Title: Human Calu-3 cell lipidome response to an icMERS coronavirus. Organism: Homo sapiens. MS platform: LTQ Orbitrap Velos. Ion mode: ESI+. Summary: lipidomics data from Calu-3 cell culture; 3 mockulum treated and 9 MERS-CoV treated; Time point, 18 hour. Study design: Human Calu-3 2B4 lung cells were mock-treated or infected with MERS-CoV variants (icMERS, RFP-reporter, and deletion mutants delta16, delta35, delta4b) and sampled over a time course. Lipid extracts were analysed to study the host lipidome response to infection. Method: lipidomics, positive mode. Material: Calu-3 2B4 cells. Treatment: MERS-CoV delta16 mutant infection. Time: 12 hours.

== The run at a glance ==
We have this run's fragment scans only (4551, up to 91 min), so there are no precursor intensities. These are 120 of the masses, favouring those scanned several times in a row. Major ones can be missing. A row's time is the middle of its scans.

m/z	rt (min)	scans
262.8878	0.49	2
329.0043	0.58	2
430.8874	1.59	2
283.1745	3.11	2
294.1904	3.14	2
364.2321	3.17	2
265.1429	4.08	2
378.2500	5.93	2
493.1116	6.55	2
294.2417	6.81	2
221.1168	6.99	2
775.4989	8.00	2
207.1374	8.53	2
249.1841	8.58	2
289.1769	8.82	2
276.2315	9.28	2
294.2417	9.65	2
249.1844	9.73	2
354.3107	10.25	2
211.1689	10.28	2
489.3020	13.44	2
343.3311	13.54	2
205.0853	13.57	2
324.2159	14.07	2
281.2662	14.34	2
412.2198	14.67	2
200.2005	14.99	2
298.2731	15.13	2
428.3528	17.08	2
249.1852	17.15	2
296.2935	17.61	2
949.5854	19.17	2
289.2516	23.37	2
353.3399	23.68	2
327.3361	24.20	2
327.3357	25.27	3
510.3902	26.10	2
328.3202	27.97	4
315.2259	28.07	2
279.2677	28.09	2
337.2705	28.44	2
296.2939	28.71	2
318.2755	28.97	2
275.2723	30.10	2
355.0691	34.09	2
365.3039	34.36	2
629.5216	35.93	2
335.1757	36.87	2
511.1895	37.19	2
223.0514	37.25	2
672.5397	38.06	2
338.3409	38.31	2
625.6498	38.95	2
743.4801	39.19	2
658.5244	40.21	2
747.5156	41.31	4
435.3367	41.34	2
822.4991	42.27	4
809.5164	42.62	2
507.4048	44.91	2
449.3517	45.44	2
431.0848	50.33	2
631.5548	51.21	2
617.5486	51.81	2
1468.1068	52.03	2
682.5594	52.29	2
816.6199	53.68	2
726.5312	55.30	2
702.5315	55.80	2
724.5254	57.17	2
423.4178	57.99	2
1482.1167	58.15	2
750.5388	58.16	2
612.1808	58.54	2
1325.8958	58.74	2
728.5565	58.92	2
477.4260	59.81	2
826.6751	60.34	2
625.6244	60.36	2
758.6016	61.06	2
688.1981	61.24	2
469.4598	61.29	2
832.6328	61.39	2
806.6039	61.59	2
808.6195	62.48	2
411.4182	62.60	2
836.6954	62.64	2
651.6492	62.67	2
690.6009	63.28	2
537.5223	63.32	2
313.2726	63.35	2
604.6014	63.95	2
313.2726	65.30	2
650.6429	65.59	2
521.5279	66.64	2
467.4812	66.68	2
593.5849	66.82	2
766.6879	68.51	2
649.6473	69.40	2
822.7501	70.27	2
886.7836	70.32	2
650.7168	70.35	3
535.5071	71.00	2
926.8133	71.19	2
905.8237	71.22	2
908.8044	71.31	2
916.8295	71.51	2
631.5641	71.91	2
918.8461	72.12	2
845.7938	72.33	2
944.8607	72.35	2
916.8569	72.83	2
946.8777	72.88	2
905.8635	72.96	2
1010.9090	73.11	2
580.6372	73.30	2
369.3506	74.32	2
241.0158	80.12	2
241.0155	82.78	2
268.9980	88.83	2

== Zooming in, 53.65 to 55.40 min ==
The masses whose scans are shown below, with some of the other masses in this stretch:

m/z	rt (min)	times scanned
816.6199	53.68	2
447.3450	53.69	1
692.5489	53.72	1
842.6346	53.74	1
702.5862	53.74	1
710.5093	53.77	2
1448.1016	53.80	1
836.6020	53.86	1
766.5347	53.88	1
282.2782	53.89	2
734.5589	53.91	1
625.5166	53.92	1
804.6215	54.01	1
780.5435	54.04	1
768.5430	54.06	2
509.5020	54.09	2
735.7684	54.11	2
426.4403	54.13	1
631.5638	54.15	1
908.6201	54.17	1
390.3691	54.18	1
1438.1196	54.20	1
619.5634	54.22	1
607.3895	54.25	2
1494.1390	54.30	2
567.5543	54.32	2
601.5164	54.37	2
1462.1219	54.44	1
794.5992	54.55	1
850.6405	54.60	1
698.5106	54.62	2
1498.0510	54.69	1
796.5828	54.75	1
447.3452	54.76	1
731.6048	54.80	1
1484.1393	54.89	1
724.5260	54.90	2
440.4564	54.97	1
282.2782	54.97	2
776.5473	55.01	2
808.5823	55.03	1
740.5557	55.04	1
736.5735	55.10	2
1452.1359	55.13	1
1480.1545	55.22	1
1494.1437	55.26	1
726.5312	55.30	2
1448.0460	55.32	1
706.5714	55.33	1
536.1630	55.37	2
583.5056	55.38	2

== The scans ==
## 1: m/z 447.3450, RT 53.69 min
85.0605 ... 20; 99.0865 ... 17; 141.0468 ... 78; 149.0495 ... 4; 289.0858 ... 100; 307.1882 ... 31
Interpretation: Ion formula probably C28H47O4+. A better scan would help confirm this. Some main peaks are unassigned, so the spectrum may be mixed.

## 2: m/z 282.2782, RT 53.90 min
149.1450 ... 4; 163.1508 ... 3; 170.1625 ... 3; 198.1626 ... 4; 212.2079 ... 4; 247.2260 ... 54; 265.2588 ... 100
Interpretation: Ion formula probably C18H36NO+. Some main peaks are unassigned, so the spectrum may be mixed.

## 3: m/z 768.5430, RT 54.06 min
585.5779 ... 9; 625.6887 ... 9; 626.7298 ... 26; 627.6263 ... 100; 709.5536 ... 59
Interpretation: The ion is C43H77NO8P+. The selected precursor is its M+2 isotope peak.

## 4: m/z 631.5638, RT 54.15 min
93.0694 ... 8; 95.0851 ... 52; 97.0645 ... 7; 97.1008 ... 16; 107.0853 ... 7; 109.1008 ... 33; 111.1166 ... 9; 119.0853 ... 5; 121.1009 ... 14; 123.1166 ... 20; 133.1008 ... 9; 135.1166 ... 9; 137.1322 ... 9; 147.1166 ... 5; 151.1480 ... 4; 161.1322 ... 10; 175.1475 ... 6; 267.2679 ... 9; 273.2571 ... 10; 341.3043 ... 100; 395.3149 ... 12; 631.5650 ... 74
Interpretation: Assigned product ions: 341.3043 C21H41O3+, 123.1166 C9H15+, 121.1009 C9H13+, 109.1008 C8H13+, 97.1008 C7H13+, 95.0851 C7H11+. Likely formula C41H76O5 ([M+H-H2O]+, ion C41H75O4+). Class: Glycerolipids.

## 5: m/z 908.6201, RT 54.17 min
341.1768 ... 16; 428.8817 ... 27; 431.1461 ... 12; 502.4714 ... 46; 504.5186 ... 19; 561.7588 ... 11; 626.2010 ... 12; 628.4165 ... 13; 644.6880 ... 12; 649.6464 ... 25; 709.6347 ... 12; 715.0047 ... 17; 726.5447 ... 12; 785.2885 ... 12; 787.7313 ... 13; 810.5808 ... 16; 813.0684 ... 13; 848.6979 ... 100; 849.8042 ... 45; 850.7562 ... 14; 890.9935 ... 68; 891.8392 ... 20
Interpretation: Ion formula probably C47H91NO13P+. Some main peaks are unassigned, so the spectrum may be mixed.

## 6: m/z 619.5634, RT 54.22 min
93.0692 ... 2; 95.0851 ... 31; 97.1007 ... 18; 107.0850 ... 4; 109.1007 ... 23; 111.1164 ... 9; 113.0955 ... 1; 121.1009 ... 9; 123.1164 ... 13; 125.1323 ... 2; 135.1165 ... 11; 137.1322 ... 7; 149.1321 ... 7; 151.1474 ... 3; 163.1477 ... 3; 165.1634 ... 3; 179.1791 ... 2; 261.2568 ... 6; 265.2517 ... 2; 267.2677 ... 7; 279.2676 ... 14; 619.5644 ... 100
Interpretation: Likely formula C40H76O5 ([M+H-H2O]+, ion C40H75O4+). Class: Glycerolipids.

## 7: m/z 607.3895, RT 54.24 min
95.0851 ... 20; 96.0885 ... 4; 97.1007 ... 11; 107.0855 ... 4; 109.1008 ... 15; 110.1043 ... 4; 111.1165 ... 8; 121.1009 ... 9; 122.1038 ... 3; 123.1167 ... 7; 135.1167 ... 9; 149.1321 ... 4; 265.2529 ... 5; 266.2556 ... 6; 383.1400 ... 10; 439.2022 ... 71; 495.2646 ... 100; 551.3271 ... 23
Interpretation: Likely formula C38H55O4P ([M+H]+, ion C38H56O4P+).
Possible structures for C38H55O4P [M+H]+ (probability): CC(C)(C)c1ccc(OP(=O)(Oc2ccc(C(C)(C)C)cc2C(C)(C)C)Oc2ccc(C(C)(C)C)cc2C(C)(C)C)cc1 (in silico): 0.15; (2-tert-butylphenyl) bis(2,4-ditert-butylphenyl) phosphate, CC(C)(C)c1ccc(OP(=O)(Oc2ccccc2C(C)(C)C)Oc2ccc(C(C)(C)C)cc2C(C)(C)C)c(C(C)(C)C)c1: 0.06; other: 0.79

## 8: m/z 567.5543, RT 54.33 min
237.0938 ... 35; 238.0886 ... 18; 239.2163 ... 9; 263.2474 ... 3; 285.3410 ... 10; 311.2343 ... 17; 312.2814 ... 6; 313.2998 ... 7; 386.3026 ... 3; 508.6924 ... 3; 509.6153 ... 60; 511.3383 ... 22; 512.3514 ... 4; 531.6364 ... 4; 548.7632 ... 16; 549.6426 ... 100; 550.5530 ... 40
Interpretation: Likely inorganic or metal-containing ion. A better scan would help confirm this.

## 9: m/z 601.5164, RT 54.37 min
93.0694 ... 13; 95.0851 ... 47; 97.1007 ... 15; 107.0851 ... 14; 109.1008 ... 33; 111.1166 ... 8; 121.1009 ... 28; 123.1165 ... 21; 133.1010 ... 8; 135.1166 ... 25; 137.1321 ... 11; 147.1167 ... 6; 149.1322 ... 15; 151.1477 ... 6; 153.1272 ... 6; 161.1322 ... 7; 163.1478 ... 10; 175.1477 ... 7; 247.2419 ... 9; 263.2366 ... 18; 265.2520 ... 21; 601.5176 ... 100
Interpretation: Likely formula C39H70O5 ([M+H-H2O]+, ion C39H69O4+).

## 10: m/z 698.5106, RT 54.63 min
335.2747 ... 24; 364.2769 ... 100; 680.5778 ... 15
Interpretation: The ion is C39H73NO7P+. A better scan would help confirm this.

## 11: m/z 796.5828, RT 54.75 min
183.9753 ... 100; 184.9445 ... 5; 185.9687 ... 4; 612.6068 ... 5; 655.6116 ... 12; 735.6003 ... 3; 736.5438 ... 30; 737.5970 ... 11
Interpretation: Ion formula probably C45H83NO8P+. A better scan would help confirm this.

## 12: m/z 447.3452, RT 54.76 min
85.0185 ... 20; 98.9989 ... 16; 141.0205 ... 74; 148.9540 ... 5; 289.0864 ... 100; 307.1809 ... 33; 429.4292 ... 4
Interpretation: Ion formula probably C28H47O4+. A better scan would help confirm this. Some main peaks are unassigned, so the spectrum may be mixed.

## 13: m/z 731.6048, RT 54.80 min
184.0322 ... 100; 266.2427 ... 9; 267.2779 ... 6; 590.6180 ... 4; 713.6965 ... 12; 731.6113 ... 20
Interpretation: Ion formula probably C41H84N2O6P+. A better scan would help confirm this.

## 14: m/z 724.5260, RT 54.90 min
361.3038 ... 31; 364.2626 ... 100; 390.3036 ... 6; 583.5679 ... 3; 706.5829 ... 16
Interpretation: Ion formula probably C41H75NO7P+.

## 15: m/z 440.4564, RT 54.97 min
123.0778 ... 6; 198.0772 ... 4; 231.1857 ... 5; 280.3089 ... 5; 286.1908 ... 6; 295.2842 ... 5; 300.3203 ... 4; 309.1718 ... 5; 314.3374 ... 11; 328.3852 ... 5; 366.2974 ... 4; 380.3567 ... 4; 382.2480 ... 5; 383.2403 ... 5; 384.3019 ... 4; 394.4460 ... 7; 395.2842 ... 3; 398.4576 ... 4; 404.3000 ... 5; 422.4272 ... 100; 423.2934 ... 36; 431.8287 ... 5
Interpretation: Ion formula probably C27H58N3O+. A better scan would help confirm this.

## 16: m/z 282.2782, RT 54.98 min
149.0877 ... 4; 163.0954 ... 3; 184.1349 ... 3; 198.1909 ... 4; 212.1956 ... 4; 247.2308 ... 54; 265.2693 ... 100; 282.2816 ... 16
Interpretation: Ion formula probably C18H36NO+. Some main peaks are unassigned, so the spectrum may be mixed.

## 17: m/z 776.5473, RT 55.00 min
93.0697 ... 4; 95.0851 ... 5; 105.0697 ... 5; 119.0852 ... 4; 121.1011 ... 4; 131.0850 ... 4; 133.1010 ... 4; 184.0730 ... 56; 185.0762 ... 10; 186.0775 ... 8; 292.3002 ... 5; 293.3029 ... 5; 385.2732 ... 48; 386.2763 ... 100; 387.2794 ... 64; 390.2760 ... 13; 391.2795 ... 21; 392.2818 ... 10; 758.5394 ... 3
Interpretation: Ion formula probably C45H77NO7P+. The selected precursor is its M+2 isotope peak.

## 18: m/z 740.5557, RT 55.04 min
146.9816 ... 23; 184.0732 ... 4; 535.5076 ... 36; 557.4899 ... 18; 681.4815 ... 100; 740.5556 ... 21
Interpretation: Assigned ions: 681.4815 C37H71NaO7P+, 535.5076 C35H67O3+, 146.9816 C2H5NaO4P+. A weak lead: PC O-32:1, C40H80NO7P, [M+Na]+.

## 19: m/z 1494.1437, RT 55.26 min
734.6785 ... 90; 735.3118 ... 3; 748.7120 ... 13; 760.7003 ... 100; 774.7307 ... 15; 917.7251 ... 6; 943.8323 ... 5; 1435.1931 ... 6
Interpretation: Ion formula probably C80H164N2NaO16P2+. Another ion of the same compound would help confirm this. Some main peaks are unassigned, so the spectrum may be mixed.

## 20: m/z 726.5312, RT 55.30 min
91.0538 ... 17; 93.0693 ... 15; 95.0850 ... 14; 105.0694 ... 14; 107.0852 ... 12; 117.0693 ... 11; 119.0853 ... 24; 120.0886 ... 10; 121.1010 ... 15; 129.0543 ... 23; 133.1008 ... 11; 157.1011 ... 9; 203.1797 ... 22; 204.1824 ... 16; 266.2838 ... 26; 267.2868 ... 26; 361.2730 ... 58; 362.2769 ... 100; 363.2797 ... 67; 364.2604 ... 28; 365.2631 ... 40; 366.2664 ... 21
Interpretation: Ion formula probably C41H75NO7P+. The selected precursor is its M+2 isotope peak.

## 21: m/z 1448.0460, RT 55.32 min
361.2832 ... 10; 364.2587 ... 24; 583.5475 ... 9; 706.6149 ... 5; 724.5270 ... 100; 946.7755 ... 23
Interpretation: The ion is C82H149N2O14P2+. Another ion of the same compound would help confirm this. Some main peaks are unassigned, so the spectrum may be mixed.

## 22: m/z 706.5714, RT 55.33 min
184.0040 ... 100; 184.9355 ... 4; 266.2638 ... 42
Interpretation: Ion formula probably C39H81NO7P+. A better scan would help confirm this.

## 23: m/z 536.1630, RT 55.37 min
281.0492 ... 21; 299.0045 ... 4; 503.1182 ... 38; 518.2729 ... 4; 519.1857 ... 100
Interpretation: Likely siloxane background ion. A better scan would help confirm this.

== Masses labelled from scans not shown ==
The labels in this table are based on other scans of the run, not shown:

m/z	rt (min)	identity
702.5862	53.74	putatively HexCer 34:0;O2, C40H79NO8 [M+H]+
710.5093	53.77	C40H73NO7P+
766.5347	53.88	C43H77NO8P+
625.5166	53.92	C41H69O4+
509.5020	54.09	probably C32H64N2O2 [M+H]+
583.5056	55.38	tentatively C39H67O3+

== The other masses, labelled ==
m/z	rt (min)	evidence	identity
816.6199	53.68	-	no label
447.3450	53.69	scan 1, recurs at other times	tentatively C28H47O4+ (the spectrum may be mixed) (perhaps background, or a peak's tail)
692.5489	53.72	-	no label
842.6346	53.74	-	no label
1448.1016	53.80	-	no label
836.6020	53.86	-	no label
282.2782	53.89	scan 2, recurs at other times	tentatively C18H36NO+ (the spectrum may be mixed) (perhaps background, or a peak's tail)
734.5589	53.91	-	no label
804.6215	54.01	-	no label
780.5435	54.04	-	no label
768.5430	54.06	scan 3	perhaps an isotope peak of C43H77NO8P+
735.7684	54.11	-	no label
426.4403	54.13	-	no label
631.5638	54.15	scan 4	probably C41H76O5 [M+H-H2O]+
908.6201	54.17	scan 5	tentatively C47H91NO13P+ (the spectrum may be mixed)
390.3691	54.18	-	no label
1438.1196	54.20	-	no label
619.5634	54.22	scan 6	probably C40H76O5 [M+H-H2O]+
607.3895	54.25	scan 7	probably C38H55O4P [M+H]+
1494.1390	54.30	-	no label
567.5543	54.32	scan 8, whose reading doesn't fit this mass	no label
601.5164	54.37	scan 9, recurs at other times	probably C39H70O5 [M+H-H2O]+ (perhaps background, or a peak's tail)
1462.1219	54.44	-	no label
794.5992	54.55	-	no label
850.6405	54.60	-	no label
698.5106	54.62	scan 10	probably C39H73NO7P+
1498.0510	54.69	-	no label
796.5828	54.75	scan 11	tentatively C45H83NO8P+
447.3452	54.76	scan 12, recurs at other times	tentatively C28H47O4+ (the spectrum may be mixed) (perhaps background, or a peak's tail)
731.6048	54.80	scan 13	tentatively C41H84N2O6P+
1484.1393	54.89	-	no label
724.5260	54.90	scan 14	tentatively C41H75NO7P+
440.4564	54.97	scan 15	tentatively C27H58N3O+
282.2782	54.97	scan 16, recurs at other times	tentatively C18H36NO+ (the spectrum may be mixed) (perhaps background, or a peak's tail)
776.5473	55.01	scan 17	perhaps an isotope peak of C45H77NO7P+
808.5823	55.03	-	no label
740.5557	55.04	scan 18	tentatively PC O-32:1, C40H80NO7P [M+Na]+
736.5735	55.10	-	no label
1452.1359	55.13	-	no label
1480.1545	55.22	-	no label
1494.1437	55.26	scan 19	tentatively C80H164N2NaO16P2+ (the spectrum may be mixed)
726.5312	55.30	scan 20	perhaps an isotope peak of C41H75NO7P+
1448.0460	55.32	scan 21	probably C82H149N2O14P2+ (the spectrum may be mixed)
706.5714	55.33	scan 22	tentatively C39H81NO7P+
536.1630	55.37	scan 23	probably a siloxane background ion